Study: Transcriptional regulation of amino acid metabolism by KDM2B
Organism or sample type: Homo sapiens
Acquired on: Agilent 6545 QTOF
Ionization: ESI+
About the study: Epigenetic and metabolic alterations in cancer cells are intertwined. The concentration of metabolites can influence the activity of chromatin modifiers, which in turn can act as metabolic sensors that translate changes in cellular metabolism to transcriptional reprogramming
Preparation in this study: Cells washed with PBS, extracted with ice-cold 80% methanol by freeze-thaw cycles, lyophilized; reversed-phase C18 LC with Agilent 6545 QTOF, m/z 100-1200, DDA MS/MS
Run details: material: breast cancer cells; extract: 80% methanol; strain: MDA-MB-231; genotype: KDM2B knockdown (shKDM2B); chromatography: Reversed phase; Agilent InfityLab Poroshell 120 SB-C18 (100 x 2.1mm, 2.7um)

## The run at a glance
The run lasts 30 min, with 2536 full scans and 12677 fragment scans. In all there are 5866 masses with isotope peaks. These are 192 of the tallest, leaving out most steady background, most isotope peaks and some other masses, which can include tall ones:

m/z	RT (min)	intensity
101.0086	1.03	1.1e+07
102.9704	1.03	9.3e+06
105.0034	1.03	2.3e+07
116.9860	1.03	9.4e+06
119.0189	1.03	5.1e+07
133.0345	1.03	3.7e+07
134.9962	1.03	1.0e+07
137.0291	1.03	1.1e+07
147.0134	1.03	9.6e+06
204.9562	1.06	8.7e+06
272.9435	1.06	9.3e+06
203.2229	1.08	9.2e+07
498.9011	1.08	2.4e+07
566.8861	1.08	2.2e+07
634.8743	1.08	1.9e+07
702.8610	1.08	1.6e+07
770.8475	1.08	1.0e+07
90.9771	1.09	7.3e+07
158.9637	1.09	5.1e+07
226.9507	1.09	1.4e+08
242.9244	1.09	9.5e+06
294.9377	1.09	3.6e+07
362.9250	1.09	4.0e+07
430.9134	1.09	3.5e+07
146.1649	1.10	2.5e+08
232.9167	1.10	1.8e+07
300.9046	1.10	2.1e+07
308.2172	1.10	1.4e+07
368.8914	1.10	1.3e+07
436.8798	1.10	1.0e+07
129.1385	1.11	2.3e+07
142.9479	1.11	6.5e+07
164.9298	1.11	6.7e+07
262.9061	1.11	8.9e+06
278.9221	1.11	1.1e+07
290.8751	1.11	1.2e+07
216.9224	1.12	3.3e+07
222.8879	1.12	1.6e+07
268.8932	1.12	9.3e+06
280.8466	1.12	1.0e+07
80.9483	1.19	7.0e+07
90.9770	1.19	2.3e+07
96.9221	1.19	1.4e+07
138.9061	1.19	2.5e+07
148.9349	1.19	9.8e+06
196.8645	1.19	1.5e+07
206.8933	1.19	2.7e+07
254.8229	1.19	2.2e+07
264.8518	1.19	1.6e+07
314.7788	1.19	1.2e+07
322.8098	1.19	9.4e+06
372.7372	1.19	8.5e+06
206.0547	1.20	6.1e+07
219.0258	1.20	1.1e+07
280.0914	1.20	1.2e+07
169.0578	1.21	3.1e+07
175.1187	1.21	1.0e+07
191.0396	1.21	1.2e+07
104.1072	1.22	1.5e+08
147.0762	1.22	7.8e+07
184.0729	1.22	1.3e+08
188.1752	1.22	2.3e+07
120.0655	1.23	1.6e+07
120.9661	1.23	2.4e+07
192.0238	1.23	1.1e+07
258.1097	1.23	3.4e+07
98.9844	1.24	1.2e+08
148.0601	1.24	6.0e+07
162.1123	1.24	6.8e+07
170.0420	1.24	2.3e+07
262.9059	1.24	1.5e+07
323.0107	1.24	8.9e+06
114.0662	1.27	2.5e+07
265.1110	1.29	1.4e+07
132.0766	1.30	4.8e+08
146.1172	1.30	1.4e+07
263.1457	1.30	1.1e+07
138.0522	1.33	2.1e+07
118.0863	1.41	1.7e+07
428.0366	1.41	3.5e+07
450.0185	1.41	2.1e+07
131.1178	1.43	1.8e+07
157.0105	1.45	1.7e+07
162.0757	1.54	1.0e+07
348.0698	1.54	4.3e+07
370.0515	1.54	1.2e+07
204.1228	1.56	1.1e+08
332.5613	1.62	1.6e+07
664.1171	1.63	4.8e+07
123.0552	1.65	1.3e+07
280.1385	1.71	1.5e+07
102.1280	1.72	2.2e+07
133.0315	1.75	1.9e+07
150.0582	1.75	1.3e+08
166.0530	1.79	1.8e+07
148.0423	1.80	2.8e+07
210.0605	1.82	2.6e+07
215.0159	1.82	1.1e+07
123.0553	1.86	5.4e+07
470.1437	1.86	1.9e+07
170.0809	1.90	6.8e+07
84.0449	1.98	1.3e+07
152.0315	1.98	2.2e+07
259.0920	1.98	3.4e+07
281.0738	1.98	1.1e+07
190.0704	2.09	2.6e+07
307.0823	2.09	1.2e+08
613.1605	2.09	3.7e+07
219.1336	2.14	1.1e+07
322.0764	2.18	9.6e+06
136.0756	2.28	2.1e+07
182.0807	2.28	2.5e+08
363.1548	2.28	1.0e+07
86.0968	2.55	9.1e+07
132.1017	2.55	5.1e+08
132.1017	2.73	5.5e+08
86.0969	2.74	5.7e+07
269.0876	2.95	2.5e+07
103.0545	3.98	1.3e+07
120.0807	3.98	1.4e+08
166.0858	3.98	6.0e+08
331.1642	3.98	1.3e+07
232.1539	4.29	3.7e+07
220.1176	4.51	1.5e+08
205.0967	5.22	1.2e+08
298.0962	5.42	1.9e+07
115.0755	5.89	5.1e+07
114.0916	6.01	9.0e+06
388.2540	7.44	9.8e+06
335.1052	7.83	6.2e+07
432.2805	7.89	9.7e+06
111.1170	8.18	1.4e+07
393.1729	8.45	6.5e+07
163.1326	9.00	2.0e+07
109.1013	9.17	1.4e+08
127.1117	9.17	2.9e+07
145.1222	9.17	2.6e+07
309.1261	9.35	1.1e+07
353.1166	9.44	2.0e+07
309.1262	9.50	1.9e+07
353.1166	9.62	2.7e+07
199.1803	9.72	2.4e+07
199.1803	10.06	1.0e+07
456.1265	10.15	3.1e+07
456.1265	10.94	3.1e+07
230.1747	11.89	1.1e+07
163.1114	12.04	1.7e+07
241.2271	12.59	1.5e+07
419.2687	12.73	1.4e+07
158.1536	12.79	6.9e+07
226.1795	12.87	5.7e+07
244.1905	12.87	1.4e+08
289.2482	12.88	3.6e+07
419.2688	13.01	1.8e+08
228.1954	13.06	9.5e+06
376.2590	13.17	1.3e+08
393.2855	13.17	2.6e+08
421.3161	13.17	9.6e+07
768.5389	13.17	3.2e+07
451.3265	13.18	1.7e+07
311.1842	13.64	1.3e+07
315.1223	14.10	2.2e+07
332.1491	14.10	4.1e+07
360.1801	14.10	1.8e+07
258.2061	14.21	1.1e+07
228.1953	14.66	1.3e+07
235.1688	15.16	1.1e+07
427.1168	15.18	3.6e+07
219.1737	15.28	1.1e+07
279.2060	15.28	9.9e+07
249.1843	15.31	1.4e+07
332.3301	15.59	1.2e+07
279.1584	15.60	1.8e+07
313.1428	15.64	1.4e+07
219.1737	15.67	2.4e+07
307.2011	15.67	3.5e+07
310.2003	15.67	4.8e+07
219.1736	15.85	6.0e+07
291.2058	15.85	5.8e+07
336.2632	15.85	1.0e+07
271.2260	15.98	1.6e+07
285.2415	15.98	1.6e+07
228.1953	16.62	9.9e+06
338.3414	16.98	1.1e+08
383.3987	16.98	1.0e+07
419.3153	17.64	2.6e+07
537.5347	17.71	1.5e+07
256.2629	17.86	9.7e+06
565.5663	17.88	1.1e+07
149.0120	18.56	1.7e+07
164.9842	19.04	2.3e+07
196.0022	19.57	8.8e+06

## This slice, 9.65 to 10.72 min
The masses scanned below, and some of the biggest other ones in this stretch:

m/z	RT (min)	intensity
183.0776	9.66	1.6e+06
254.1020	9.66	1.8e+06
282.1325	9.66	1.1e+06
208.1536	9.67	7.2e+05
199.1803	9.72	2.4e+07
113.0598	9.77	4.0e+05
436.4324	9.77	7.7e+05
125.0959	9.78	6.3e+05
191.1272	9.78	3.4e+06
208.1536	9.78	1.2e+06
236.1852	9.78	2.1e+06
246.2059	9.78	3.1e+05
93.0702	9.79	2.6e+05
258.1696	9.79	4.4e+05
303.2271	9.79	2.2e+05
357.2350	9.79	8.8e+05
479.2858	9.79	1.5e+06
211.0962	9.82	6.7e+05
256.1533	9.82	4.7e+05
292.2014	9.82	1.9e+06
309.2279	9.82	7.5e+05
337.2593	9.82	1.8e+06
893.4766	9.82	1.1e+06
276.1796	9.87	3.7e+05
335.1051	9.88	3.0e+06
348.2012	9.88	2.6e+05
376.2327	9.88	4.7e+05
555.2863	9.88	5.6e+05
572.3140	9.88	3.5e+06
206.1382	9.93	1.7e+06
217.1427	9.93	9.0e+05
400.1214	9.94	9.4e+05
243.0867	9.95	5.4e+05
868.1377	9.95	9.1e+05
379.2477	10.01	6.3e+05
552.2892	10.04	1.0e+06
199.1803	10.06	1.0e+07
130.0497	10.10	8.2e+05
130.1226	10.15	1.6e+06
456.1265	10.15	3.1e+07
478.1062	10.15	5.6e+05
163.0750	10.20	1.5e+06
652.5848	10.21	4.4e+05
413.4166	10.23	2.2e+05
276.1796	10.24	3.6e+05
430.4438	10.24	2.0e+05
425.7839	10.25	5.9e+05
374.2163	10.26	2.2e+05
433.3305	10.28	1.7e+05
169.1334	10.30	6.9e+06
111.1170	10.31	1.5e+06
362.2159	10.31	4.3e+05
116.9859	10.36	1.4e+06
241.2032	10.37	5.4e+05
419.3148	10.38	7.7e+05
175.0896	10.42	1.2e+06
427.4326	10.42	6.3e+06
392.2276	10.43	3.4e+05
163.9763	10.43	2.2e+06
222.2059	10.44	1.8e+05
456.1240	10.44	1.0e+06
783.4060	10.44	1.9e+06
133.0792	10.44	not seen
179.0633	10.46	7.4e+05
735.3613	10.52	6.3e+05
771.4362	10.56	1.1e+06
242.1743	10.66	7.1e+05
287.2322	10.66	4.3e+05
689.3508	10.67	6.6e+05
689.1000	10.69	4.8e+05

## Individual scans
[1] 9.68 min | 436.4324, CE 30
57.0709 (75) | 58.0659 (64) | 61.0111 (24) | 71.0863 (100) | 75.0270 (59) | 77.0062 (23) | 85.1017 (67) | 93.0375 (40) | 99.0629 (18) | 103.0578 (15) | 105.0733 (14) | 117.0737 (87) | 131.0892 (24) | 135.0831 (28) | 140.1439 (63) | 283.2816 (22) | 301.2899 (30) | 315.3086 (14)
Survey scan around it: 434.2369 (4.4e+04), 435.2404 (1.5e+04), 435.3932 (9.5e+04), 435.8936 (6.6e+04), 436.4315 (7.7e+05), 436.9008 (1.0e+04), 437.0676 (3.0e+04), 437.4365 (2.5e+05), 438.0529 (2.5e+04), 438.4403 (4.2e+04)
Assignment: Small ions: 140.1439 C9H18N+, 85.1017 C6H13+, 71.0863 C5H11+, 58.0659 C3H8N+.

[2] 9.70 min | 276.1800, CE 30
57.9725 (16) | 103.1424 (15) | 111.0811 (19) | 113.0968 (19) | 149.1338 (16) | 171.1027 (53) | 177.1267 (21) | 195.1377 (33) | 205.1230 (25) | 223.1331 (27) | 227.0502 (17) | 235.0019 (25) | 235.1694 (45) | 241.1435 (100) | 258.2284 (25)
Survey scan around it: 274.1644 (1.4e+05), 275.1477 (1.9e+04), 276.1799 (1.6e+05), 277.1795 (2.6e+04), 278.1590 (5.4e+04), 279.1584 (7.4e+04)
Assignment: Tentative composition C13H26NO5+. (p = 0.79).
Annotated peaks: 111.0811: C7H11O+; 113.0968: C7H13O+; 149.1338: C11H17+; 171.1027: C9H15O3+; 195.1377: C12H19O2+; 205.1230: C13H17O2+; 223.1331: C13H19O3+; 241.1435: C13H21O4+

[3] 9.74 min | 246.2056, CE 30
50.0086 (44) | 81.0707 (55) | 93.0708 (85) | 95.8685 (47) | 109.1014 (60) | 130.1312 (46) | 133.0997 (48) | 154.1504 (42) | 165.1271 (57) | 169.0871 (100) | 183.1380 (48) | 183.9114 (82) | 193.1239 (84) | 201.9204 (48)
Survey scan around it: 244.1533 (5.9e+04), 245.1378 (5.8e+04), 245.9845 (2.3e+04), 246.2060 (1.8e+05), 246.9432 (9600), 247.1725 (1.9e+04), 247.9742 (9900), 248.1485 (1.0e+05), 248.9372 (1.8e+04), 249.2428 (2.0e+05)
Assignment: Tentative composition C13H28NO3+. A better scan would help confirm this.

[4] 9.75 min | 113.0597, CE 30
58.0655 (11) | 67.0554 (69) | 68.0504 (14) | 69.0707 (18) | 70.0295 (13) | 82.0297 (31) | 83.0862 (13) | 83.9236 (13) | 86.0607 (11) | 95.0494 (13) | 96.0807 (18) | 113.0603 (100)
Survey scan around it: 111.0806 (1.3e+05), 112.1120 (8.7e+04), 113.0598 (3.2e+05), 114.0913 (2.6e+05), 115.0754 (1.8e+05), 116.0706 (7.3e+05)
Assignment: Ion formula C6H9O2+; adduct and structure open. A better scan would help confirm this.

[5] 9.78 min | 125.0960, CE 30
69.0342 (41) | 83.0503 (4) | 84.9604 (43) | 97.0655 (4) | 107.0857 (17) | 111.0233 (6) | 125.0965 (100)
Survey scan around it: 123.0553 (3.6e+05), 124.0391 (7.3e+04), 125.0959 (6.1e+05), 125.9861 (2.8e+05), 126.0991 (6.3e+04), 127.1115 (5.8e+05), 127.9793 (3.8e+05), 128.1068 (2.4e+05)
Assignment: Likely formula C8H12O ([M+H]+, ion C8H13O+). (p = 0.87).
Annotated peaks: 69.0342: C4H5O+; 83.0503: C5H7O+; 97.0655: C6H9O+; 107.0857: C8H11+; 125.0965: precursor
Structure candidates for C8H12O [M+H]+, most likely first: 2-methylhepta-2,5-dien-4-one, CC=CC(=O)C=C(C)C, p=12%; 3,5-Dimethyl-2-cyclohexen-1-one, CC1=CC(=O)CC(C)C1, p=6%; other, p=82%

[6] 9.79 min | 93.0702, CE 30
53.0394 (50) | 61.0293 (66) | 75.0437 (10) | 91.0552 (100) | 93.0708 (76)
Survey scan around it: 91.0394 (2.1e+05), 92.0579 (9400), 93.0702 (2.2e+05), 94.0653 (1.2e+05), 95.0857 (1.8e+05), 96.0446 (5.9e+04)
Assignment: Tentative composition C7H9+.

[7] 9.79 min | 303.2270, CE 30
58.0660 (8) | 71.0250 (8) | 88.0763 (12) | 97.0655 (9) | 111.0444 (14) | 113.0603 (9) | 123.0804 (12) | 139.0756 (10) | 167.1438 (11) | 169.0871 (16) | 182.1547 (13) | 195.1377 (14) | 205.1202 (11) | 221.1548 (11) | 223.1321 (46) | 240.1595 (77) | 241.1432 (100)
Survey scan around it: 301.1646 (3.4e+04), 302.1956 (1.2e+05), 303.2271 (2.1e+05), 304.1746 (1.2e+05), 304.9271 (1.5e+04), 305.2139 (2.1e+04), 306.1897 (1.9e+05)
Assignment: Small ions: 167.1438 C11H19O+, 113.0603 C6H9O2+, 97.0655 C6H9O+, 88.0763 C4H10NO+.

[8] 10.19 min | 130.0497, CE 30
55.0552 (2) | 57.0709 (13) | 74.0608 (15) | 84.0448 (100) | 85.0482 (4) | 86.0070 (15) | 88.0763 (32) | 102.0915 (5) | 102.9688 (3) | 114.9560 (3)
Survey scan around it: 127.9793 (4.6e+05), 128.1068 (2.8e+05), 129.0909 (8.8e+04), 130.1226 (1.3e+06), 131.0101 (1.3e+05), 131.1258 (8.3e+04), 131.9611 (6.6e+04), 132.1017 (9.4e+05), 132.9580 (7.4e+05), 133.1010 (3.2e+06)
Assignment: Ion formula C5H8NO3+; adduct and structure open. (p = 0.99). Likely class: Carboxylic acids and derivatives.
Annotated peaks: 74.0608: C3H8NO+; 84.0448: C4H6NO+

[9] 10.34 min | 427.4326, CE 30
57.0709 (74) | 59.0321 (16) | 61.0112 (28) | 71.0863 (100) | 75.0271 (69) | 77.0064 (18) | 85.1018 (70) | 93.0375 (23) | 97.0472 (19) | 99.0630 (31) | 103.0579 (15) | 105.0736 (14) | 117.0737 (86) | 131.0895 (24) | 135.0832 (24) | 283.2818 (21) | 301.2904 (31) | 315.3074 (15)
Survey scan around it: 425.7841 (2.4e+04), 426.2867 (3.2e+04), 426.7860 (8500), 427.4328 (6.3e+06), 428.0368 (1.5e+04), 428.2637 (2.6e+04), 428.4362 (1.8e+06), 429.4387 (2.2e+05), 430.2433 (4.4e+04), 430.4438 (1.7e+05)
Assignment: Small ions: 85.1018 C6H13+, 71.0863 C5H11+.

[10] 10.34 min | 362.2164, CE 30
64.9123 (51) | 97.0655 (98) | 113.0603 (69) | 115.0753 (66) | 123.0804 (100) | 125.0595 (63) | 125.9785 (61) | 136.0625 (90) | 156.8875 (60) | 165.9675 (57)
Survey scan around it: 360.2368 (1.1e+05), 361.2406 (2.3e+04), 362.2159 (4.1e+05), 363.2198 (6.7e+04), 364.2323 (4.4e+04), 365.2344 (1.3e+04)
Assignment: Tentative composition C17H32NO7+. (p = 0.74).
Annotated peaks: 97.0655: C6H9O+; 113.0603: C6H9O2+; 115.0753: C6H11O2+; 123.0804: C8H11O+; 125.0595: C7H9O2+
Structure candidates for C17H28O7 [M+NH4]+, most likely first: Monic acid A, CC(=CC(=O)O)CC1OCC(CC2OC2C(C)C(C)O)C(O)C1O, p=20%; C=C(C)C(=O)OCCOC(=O)CCC(=O)C(C)(C)OCC(C)(C)O, p=5%; [6-oxo-6-(2-prop-2-enoyloxyethoxy)hexyl] 6-hydroxyhexanoate, C=CC(=O)OCCOC(=O)CCCCCOC(=O)CCCCCO, p=4%; other, p=71%

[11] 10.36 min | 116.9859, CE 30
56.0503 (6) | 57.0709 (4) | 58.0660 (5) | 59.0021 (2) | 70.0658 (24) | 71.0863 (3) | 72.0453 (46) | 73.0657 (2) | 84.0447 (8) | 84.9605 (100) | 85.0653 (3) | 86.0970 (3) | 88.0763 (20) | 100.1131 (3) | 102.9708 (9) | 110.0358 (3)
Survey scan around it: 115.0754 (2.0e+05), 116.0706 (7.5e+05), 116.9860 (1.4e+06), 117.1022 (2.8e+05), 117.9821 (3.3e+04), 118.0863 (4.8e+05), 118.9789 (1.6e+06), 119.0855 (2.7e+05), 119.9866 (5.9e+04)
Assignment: Losses from the precursor: CH4O to 84.9605.

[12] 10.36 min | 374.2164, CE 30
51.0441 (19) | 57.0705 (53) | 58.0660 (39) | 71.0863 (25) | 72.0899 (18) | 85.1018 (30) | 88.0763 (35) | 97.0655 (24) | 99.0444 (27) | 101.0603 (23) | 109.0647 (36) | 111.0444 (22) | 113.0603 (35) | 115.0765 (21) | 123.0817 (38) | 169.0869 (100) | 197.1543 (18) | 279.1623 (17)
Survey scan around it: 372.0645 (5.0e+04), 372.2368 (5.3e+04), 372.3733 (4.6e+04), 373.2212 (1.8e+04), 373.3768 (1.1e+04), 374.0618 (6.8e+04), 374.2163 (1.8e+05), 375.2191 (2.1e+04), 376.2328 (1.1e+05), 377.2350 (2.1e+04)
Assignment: Ion formula C18H32NO7+; adduct and structure open. A better scan would help confirm this. (p = 0.96).
Annotated peaks: 57.0705: C4H9+; 71.0863: C5H11+; 85.1018: C6H13+; 97.0655: C6H9O+; 99.0444: C5H7O2+; 101.0603: C5H9O2+; 109.0647: C7H9O+; 111.0444: C6H7O2+; 113.0603: C6H9O2+; 115.0765: C6H11O2+; 123.0817: C8H11O+; 169.0869: C9H13O3+; 197.1543: C12H21O2+

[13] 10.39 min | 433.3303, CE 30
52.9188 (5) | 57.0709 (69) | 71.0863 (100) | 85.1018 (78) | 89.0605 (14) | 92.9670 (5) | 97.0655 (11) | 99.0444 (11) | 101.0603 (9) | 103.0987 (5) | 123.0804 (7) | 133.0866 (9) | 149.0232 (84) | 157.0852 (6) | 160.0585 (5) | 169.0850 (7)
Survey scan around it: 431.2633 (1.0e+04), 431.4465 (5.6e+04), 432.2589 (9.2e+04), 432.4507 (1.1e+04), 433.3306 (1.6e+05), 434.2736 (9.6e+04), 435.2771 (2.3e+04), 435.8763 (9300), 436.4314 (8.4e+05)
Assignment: Likely formula C27H44O4 ([M+H]+, ion C27H45O4+). (p = 0.90). Likely class: Benzene and substituted derivatives.
Annotated peaks: 57.0709: C4H9+; 71.0863: C5H11+; 85.1018: C6H13+; 97.0655: C6H9O+; 99.0444: C5H7O2+; 101.0603: C5H9O2+; 123.0804: C8H11O+; 149.0232: C8H5O3+
Structure candidates for C27H44O4 [M+H]+, most likely first: CC(C)CCCCCCCOC(=O)c1ccccc1C(=O)OCCCCCCC(C)C, p=14%; 2-O-decyl 1-O-nonyl benzene-1,2-dicarboxylate, CCCCCCCCCCOC(=O)c1ccccc1C(=O)OCCCCCCCCC, p=9%; other, p=77%

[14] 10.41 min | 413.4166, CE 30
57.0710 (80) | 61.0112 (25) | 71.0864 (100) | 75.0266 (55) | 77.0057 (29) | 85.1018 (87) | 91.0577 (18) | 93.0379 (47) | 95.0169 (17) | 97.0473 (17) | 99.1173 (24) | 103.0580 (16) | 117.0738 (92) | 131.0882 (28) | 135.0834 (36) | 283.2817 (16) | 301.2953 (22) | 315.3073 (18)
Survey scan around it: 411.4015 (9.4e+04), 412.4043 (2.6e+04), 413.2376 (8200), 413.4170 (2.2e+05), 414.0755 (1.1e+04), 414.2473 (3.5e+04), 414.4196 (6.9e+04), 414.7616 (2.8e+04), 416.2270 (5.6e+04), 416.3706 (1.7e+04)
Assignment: Small ions: 99.1173 C7H15+, 85.1018 C6H13+, 71.0864 C5H11+.

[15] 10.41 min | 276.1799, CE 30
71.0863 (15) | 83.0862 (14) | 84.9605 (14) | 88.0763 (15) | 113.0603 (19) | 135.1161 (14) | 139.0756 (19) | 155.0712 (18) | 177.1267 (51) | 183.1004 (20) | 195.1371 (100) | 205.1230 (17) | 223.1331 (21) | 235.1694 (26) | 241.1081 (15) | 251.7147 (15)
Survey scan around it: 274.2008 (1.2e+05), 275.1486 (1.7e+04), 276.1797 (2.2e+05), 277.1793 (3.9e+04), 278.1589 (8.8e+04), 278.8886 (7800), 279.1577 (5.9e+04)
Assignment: Likely formula C13H22O5 ([M+NH4]+, ion C13H26NO5+).

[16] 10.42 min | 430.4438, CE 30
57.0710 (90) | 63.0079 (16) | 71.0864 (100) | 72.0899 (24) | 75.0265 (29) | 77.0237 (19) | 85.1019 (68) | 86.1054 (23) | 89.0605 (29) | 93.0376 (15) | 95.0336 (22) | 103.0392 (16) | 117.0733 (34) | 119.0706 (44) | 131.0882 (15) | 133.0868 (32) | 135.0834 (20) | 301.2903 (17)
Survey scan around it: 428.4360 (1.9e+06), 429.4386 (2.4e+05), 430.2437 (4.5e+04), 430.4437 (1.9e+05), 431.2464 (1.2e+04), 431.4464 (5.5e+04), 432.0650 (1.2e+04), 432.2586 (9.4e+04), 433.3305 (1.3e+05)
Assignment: Small ions: 133.0868 C6H13O3+, 119.0706 C5H11O3+, 103.0392 C4H7O3+, 89.0605 C4H9O2+, 85.1019 C6H13+, 77.0237 C2H5O3+, 71.0864 C5H11+.

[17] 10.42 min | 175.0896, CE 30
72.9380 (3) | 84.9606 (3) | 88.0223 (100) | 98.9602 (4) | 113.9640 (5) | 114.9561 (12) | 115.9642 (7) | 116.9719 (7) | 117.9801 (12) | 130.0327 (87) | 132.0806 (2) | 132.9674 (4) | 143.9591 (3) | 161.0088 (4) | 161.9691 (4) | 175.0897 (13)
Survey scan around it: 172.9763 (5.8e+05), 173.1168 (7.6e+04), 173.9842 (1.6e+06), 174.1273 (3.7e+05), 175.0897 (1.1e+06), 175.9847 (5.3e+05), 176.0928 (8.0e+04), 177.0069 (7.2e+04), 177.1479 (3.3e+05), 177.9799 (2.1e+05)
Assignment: Likely formula C7H14N2OS ([M+H]+, ion C7H15N2OS+). (p = 0.89).
Annotated peaks: 88.0223: C3H6NS+; 130.0327: C5H8NOS+; 175.0897: precursor
Structure candidates for C7H14N2OS [M+H]+, most likely first: N,N-dimethylmorpholine-4-carbothioamide, CN(C)C(=S)N1CCOCC1, p=37%; other, p=63%

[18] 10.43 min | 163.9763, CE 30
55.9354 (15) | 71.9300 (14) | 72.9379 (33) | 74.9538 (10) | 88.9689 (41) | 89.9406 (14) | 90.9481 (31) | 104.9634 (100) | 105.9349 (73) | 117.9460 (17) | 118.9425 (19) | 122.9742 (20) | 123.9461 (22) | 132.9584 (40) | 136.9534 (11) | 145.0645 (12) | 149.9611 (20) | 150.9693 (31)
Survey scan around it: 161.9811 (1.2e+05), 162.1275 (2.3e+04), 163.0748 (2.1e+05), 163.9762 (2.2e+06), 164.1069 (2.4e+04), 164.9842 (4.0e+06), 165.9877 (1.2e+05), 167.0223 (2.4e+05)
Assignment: Likely inorganic or metal-containing ion. (p = 0.80)

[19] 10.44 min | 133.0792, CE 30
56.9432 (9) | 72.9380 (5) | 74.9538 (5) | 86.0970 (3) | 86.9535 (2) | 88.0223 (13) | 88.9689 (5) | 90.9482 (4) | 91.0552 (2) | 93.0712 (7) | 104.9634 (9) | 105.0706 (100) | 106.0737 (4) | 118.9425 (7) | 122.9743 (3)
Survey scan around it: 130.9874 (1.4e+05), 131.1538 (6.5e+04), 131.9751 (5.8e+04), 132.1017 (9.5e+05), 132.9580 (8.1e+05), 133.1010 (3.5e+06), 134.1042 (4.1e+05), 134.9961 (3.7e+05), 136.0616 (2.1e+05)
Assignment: Tentative composition C5H13N2S+. Some main peaks are unassigned, so the spectrum may be mixed.

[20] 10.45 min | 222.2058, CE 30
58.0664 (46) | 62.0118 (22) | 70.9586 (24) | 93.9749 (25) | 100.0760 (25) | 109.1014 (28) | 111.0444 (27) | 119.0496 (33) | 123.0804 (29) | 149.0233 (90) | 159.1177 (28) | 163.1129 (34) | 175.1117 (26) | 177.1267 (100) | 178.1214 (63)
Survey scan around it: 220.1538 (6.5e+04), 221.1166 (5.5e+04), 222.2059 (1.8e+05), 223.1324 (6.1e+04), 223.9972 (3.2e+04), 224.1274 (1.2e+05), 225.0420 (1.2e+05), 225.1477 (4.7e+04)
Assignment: Unassigned.

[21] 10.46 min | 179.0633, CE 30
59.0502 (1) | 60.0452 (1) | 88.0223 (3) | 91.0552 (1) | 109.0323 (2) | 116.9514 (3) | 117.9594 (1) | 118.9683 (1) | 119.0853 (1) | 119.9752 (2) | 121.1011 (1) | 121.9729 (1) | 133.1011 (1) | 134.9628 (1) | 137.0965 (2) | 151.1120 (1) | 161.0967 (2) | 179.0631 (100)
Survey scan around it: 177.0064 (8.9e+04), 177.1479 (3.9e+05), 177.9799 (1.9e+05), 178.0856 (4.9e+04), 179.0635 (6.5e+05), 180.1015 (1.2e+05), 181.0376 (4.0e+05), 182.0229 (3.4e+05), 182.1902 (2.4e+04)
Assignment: Likely inorganic or metal-containing ion. A better scan would help confirm this. (p = 0.78)

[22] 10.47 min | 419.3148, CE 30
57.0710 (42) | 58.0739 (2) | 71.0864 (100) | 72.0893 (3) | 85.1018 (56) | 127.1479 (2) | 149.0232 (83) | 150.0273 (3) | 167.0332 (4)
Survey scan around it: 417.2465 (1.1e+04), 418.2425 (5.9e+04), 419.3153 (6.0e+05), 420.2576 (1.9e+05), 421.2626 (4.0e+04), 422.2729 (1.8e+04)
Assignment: Small ions: 85.1018 C6H13+, 71.0864 C5H11+.

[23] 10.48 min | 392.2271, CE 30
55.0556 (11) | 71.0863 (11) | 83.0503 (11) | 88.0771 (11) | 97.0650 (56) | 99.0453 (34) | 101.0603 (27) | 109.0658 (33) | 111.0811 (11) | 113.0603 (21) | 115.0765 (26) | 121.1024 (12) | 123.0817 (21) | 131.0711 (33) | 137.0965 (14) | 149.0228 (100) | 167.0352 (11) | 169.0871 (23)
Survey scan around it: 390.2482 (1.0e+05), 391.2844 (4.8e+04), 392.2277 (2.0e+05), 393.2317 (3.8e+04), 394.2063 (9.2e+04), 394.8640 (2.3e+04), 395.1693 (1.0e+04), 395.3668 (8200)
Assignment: Likely formula C18H30O8 ([M+NH4]+, ion C18H34NO8+). (p = 0.78).
Annotated peaks: 71.0863: C5H11+; 83.0503: C5H7O+; 97.0650: C6H9O+; 99.0453: C5H7O2+; 101.0603: C5H9O2+; 109.0658: C7H9O+; 111.0811: C7H11O+; 113.0603: C6H9O2+; 115.0765: C6H11O2+; 121.1024: C9H13+; 123.0817: C8H11O+; 131.0711: C6H11O3+; 137.0965: C9H13O+; 167.0352: C8H7O4+; 169.0871: C9H13O3+

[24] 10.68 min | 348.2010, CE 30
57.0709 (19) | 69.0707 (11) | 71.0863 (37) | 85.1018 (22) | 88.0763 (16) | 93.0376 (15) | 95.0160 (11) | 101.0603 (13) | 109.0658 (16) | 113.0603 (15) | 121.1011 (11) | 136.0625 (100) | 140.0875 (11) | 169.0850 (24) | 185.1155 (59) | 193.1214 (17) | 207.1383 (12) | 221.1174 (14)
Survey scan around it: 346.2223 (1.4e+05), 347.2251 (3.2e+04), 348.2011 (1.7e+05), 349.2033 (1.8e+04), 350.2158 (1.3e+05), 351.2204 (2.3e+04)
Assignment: Tentative composition C16H30NO7+. This spectrum alone may not be enough to confirm it.

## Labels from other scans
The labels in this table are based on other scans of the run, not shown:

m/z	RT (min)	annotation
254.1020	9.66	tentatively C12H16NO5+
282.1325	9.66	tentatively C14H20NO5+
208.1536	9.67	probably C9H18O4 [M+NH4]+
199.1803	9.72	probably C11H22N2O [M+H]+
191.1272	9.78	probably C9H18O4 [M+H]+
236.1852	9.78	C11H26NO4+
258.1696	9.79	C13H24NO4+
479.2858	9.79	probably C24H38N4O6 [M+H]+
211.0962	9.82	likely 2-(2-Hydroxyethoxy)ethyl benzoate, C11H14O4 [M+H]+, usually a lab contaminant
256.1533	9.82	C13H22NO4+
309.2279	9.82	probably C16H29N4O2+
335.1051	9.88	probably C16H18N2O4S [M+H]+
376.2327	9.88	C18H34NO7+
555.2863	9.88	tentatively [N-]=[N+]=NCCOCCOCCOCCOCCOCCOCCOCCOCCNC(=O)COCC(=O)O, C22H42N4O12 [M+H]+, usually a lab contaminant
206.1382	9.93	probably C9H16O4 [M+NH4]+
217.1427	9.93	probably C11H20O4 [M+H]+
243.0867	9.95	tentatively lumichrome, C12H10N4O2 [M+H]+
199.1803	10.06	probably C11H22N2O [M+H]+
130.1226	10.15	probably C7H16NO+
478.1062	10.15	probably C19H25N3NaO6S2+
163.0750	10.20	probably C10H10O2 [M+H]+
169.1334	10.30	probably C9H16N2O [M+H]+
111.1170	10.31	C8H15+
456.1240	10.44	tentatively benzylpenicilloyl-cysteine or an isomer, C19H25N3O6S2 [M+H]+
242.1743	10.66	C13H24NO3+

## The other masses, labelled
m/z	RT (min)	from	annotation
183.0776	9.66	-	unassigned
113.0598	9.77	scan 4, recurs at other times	probably C6H9O2+ (perhaps background, or a peak's tail)
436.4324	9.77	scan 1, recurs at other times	unassigned (perhaps background, or a peak's tail)
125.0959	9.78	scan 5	probably C8H12O [M+H]+
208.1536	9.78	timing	probably [M+NH4]+ of the molecule that gives 191.1272 (C9H18O4)
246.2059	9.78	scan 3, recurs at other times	tentatively C13H28NO3+ (perhaps background, or a peak's tail)
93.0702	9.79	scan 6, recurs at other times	tentatively C7H9+ (perhaps background, or a peak's tail)
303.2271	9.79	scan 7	unassigned
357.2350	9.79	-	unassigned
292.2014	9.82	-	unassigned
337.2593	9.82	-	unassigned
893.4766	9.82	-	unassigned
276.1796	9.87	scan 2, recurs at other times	tentatively C13H26NO5+ (perhaps background, or a peak's tail)
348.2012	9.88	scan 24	tentatively C16H30NO7+
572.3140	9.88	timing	probably [M+NH4]+ of the molecule that gives 555.2863 (C22H42N4O12), usually a lab contaminant
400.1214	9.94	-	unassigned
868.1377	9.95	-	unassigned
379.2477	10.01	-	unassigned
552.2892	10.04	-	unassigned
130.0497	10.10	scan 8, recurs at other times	C5H8NO3+ (perhaps background, or a peak's tail)
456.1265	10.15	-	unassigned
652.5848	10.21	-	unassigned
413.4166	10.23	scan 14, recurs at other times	unassigned (perhaps background, or a peak's tail)
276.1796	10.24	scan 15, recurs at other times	probably C13H22O5 [M+NH4]+ (perhaps background, or a peak's tail)
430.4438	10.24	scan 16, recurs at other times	unassigned (perhaps background, or a peak's tail)
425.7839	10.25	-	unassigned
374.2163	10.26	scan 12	probably C18H32NO7+
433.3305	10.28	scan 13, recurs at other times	probably C27H44O4 [M+H]+ (perhaps background, or a peak's tail)
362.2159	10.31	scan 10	tentatively C17H32NO7+
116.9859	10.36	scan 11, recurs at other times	unassigned (perhaps background, or a peak's tail)
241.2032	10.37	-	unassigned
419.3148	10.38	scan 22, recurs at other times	unassigned (perhaps background, or a peak's tail)
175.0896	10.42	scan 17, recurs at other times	probably C7H14N2OS [M+H]+ (perhaps background, or a peak's tail)
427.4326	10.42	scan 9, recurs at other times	unassigned (perhaps background, or a peak's tail)
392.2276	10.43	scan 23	probably C18H30O8 [M+NH4]+
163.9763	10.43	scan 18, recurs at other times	probably an inorganic or metal-containing ion (perhaps background, or a peak's tail)
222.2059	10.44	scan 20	unassigned
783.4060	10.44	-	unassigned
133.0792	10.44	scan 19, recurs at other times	tentatively C5H13N2S+ (the spectrum may be mixed) (not in the survey scan, so doubtful) (perhaps background, or a peak's tail)
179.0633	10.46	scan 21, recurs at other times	probably an inorganic or metal-containing ion (perhaps background, or a peak's tail)
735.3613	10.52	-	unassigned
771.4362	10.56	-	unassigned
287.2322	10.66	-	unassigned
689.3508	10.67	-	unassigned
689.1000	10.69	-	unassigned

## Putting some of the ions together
- At 9.78 min, 2 masses probably come from one molecule, C9H18O4: 191.1272 [M+H]+ and 208.1536 [M+NH4]+.
- At 9.88 min, 2 masses probably come from one molecule, tentatively [N-]=[N+]=NCCOCCOCCOCCOCCOCCOCCOCCOCCNC(=O)COCC(=O)O (C22H42N4O12), usually a lab contaminant: 555.2863 [M+H]+ and 572.3140 [M+NH4]+.